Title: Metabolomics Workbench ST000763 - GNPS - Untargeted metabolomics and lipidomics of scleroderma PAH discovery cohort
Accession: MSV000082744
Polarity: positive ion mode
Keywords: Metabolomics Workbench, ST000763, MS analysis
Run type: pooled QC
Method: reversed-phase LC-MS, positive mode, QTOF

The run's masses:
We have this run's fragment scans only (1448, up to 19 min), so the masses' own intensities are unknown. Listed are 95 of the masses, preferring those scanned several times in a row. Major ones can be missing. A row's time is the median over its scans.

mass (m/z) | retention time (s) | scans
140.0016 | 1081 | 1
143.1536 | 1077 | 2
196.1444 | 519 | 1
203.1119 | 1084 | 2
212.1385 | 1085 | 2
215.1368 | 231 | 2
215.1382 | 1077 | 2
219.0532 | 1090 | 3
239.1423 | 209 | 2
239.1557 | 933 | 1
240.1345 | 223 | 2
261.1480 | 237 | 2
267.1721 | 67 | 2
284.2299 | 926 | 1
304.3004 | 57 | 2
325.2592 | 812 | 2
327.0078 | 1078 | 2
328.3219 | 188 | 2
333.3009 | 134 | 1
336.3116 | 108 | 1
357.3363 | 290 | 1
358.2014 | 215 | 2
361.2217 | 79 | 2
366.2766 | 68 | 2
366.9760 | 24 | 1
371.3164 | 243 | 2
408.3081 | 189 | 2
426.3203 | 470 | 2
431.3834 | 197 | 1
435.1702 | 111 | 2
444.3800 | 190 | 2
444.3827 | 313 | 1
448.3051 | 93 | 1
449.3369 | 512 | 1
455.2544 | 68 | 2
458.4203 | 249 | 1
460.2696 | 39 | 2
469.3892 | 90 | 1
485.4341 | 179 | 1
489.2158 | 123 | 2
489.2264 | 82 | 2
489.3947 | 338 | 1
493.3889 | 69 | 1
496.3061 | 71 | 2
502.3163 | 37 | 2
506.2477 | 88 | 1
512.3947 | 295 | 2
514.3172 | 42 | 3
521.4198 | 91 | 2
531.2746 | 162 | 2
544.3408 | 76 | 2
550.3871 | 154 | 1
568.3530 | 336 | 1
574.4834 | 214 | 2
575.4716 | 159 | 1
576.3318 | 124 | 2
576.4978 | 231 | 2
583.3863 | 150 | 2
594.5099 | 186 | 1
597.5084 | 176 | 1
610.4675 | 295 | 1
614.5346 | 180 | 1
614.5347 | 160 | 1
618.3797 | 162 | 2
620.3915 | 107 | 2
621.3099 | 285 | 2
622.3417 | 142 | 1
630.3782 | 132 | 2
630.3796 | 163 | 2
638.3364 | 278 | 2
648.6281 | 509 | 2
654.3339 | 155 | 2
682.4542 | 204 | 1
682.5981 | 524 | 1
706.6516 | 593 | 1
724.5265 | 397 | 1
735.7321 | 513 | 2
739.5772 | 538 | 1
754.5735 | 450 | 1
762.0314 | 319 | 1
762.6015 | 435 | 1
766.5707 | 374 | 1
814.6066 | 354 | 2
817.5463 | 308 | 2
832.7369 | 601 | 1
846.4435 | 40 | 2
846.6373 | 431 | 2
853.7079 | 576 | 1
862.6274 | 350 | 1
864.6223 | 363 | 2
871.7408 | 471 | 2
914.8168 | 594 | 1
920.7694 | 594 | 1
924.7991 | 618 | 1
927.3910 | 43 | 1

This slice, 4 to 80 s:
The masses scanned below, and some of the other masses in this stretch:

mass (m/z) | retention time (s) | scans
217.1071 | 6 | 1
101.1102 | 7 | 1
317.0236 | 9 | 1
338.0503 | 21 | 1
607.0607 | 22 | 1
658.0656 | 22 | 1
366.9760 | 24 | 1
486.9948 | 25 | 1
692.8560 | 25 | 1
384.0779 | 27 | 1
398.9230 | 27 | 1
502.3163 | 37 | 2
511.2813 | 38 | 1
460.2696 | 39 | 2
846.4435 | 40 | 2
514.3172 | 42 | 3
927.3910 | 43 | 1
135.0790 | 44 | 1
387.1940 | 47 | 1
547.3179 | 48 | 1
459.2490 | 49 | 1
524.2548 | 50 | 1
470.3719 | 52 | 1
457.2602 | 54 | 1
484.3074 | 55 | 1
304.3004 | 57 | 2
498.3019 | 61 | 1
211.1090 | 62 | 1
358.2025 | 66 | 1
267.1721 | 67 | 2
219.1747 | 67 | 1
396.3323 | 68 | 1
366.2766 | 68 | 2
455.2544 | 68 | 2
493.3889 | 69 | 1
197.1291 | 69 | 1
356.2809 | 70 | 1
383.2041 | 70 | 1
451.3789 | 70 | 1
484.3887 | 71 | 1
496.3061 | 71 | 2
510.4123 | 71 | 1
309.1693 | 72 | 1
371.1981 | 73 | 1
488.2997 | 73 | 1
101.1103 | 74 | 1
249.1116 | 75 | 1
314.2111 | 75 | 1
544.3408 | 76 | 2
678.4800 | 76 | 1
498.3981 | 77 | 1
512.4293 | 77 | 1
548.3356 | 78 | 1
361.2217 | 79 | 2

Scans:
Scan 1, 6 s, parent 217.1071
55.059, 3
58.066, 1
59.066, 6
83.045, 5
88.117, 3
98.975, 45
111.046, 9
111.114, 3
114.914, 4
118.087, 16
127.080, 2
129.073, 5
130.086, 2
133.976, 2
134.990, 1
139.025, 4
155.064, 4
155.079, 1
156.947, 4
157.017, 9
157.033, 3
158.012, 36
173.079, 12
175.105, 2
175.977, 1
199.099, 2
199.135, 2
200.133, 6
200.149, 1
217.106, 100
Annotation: Best ion formula, uncertain: C10H17O5+. This spectrum alone may not be enough to confirm it.

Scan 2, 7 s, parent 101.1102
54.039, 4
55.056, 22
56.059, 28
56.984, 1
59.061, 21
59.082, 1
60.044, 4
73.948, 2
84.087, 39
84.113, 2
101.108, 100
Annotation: By mass alone: 59.061 C2H7N2+.

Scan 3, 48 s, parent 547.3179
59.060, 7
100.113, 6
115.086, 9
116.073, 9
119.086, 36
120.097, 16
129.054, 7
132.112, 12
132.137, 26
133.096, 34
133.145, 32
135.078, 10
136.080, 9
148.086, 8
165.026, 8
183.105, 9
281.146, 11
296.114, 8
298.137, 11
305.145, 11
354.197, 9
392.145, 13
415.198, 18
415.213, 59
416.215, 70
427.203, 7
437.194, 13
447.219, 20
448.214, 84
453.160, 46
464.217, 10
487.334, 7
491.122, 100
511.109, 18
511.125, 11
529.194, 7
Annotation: By mass alone: 133.145 C5H17N4+, 132.112 C5H14N3O+, 119.086 C9H11+, 115.086 C5H11N2O+, 100.113 C6H14N+, 59.060 C2H7N2+.

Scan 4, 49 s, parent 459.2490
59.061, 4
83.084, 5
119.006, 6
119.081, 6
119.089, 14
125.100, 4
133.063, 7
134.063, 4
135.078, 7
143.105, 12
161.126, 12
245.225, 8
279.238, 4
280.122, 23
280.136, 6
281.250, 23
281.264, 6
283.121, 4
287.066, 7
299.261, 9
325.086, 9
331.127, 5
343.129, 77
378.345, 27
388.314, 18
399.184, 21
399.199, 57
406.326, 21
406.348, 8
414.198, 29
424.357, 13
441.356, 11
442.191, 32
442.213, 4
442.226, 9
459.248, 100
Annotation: By mass alone: 119.081 C4H11N2O2+, 59.061 C2H7N2+.

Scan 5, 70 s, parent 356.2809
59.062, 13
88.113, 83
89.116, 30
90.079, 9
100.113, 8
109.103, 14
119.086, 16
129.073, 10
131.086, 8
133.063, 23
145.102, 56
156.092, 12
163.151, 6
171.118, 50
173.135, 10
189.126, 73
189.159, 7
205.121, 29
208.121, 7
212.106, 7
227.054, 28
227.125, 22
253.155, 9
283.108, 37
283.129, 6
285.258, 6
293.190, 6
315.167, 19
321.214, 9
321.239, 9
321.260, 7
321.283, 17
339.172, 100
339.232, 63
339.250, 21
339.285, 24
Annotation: By mass alone: 145.102 C11H13+, 131.086 C10H11+, 119.086 C9H11+, 100.113 C6H14N+, 88.113 C5H14N+.

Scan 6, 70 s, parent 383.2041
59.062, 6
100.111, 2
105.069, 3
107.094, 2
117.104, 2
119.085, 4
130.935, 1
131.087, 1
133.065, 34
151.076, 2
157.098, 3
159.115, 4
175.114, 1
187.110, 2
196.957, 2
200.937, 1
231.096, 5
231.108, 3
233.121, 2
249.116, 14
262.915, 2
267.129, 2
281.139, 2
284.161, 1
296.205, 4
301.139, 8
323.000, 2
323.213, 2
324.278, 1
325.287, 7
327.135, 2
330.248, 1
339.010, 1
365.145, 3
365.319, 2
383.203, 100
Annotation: Ion formula C18H32NaO7+; adduct and structure open. Another ion of the same compound would help confirm this.

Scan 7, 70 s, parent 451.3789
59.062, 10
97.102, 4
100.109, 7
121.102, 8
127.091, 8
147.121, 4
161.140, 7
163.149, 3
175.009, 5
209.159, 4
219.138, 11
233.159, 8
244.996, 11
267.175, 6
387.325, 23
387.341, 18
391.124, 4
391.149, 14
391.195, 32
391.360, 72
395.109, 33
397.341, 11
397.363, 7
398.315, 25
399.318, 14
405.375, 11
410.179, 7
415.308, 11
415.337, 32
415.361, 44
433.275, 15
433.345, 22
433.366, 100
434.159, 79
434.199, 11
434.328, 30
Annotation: Best ion formula, uncertain: C28H51O4+.

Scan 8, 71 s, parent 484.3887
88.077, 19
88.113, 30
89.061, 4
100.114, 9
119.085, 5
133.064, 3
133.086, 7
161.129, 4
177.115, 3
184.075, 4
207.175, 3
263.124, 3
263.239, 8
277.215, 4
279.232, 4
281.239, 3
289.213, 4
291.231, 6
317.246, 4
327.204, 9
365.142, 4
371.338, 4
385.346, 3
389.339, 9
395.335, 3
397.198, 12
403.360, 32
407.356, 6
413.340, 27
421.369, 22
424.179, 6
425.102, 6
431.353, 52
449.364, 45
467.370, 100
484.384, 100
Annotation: By mass alone: 133.086 C6H13O3+, 88.113 C5H14N+.

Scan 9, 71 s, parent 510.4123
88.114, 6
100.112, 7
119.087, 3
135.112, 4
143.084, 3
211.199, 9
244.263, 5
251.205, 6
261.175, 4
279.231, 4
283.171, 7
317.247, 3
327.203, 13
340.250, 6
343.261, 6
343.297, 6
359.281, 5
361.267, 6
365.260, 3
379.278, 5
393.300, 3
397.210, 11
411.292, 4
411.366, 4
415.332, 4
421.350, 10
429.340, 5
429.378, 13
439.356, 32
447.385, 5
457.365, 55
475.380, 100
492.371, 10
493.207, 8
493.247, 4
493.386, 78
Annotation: Best ion formula, uncertain: C30H56NO5+. This scan alone may not settle the call. (p = 0.75).
Fragment ions: 100.112 C6H14N+; 244.263 C15H34NO+; 279.231 C18H31O2+; 327.203 C17H29NO5+•; 340.250 C19H34NO4+; 359.281 C20H39O5+; 439.356 C30H47O2+; 447.385 C29H51O3+ loss of CH5NO2; 457.365 C30H49O3+ loss of 2 H2O + NH3; 475.380 C30H51O4+ loss of H2O + NH3
Structure candidates for C30H52O5 [M+NH4]+, most likely first: 15% CC(CCC(O)C(C)(C)O)C1CCC2(C)C3=C(CC(O)C12C)C1(C)CC(O)C(O)C(C)(C)C1CC3; 85% not listed

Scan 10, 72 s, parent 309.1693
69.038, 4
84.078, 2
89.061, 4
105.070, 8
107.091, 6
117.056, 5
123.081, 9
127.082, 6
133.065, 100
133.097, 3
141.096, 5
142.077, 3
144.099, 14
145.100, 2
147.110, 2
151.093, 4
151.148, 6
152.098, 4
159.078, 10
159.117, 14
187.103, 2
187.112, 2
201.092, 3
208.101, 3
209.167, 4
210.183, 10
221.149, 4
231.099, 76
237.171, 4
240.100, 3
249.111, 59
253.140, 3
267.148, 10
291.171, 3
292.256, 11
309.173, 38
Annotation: Best ion formula, uncertain: C17H25O5+. This scan alone may not settle the call. (p = 0.73).
Fragment ions: 105.070 C8H9+; 123.081 C8H11O+; 133.065 C9H9O+; 151.148 C11H19+; 159.117 C12H15+; 249.111 C14H17O4+ loss of C3H8O; 309.173 C17H25O5+ precursor

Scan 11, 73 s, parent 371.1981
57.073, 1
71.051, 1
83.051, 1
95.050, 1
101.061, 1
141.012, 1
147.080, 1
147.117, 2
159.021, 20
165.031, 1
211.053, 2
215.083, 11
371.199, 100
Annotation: Reads as metal adduct ion. (p = 0.51)

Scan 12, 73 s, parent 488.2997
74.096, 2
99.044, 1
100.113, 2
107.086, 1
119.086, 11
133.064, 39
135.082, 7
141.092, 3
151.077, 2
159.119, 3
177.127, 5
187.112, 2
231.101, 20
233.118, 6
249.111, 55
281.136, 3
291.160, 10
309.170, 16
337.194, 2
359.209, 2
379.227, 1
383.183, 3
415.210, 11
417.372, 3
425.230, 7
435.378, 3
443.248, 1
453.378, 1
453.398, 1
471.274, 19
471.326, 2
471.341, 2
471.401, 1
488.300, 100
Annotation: Best ion formula, uncertain: C28H42NO6+. (p = 0.89).
Fragment ions: 119.086 C9H11+; 133.064 C9H9O+; 141.092 C8H13O2+; 177.127 C12H17O+; 231.101 C14H15O3+; 233.118 C14H17O3+; 249.111 C14H17O4+; 291.160 C17H23O4+; 309.170 C17H25O5+; 415.210 C24H31O6+ loss of C4H11N; 425.230 C26H33O5+; 471.274 C28H39O6+ loss of NH3; 488.300 C28H42NO6+ precursor

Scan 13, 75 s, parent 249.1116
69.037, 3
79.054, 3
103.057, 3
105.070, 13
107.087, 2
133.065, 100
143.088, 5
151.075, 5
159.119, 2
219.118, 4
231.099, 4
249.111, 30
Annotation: Ion C14H17O4+, likely [M+H]+ of C14H16O4; structure open. This scan alone may not settle the call. (p = 0.71).
Fragment ions: 105.070 C8H9+; 133.065 C9H9O+; 151.075 C9H11O2+ loss of C5H6O2; 249.111 C14H17O4+ precursor

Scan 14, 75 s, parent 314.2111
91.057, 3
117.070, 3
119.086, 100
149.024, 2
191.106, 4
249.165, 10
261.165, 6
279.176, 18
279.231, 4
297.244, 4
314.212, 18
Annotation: Ion C20H28NO2+, likely [M+NH4]+ of C20H24O2; structure open. (p = 0.79).
Fragment ions: 119.086 C9H11+; 249.165 C19H21+; 261.165 C20H21+ loss of 2 H2O + NH3; 279.176 C20H23O+ loss of H2O + NH3; 314.212 C20H28NO2+ precursor

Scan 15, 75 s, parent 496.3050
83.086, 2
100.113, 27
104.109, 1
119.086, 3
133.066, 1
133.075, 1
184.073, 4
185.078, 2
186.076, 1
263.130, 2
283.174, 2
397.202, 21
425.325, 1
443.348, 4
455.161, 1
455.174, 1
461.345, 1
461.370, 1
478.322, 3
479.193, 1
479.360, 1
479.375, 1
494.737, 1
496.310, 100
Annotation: By mass alone: 133.075 C8H9N2+, 119.086 C9H11+, 83.086 C6H11+.

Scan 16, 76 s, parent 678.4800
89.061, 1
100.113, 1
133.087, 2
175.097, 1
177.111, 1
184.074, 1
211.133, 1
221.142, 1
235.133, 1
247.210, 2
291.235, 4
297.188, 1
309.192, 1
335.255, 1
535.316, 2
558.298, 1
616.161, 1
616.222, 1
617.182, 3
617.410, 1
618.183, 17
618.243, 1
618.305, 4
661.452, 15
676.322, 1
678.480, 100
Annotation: Best ion formula, uncertain: C35H68NO11+.

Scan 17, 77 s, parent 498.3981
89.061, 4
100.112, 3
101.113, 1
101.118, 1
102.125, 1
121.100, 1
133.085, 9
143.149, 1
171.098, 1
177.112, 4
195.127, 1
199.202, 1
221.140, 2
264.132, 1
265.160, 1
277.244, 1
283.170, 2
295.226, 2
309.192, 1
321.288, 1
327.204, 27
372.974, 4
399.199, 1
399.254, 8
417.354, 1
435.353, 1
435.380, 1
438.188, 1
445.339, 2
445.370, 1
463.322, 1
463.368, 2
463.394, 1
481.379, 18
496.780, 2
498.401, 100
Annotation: Ion formula C25H56NO8+; adduct and structure open. This scan alone may not settle the call.

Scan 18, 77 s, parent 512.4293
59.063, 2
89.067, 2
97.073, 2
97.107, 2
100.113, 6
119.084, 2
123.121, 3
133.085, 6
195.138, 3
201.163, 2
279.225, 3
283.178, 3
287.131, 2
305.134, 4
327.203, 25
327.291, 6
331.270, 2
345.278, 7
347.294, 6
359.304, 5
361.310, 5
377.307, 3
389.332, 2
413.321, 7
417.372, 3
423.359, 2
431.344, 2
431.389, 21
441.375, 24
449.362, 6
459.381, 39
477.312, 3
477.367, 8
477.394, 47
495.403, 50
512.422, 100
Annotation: Precursor loses NH3 to 495.403, H2O + NH3 to 477.394. Ranked ion formulas (unconfirmed): C30H58NO5+ 0.86. If C30H58NO5+: assigned product ions: 495.403 C30H55O5+, 477.394 C30H53O4+, 459.381 C30H51O3+, 449.362 C28H49O4+, 441.375 C30H49O2+, 431.389 C29H51O2+, 417.372 C28H49O2+, 327.291 C20H39O3+, 195.138 C12H19O2+.

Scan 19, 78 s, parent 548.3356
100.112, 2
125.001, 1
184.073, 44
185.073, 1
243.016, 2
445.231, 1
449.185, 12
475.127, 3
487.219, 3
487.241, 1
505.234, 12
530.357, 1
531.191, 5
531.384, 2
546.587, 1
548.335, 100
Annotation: Best ion formula, uncertain: C27H51NO8P+. (p = 0.82).
Fragment ions: 100.112 C6H14N+; 184.073 C5H15NO4P+; 548.335 C27H51NO8P+ precursor

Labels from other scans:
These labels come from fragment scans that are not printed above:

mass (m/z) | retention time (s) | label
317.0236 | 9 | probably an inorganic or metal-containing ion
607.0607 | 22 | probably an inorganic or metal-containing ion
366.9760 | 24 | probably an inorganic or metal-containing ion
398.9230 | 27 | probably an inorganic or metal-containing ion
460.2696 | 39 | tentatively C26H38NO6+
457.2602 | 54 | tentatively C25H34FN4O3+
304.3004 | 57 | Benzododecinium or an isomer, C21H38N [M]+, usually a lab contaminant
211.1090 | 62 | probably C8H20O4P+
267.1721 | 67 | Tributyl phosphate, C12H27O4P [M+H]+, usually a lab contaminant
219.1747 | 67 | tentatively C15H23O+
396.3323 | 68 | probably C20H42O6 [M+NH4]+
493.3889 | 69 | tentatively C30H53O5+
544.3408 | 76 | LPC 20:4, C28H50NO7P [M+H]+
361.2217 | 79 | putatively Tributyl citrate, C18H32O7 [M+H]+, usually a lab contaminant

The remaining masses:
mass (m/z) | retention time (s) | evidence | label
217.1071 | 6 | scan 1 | tentatively C10H17O5+
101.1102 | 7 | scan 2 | unassigned
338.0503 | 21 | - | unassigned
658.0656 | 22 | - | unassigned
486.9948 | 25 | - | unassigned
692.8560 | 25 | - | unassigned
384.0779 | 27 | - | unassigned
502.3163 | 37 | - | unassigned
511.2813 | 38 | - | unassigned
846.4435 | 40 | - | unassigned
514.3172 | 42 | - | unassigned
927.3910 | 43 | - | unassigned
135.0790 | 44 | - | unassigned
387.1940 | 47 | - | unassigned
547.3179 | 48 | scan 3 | unassigned
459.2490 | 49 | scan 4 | unassigned
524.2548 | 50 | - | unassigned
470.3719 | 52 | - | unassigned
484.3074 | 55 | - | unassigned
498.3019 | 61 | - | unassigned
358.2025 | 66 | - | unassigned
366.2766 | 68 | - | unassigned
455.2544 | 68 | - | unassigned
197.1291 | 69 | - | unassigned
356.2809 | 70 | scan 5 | unassigned
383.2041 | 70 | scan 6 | probably C18H32NaO7+
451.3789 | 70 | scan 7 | tentatively C28H51O4+
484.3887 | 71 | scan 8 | unassigned
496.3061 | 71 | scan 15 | unassigned
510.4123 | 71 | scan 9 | tentatively C30H56NO5+
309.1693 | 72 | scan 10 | tentatively C17H25O5+
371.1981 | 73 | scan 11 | probably a metal adduct ion
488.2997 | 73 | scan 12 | tentatively C28H42NO6+
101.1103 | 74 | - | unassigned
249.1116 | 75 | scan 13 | probably C14H16O4 [M+H]+
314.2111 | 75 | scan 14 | probably C20H24O2 [M+NH4]+
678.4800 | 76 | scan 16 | tentatively C35H68NO11+
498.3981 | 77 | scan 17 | probably C25H56NO8+
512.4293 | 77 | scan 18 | unassigned
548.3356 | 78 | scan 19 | tentatively C27H51NO8P+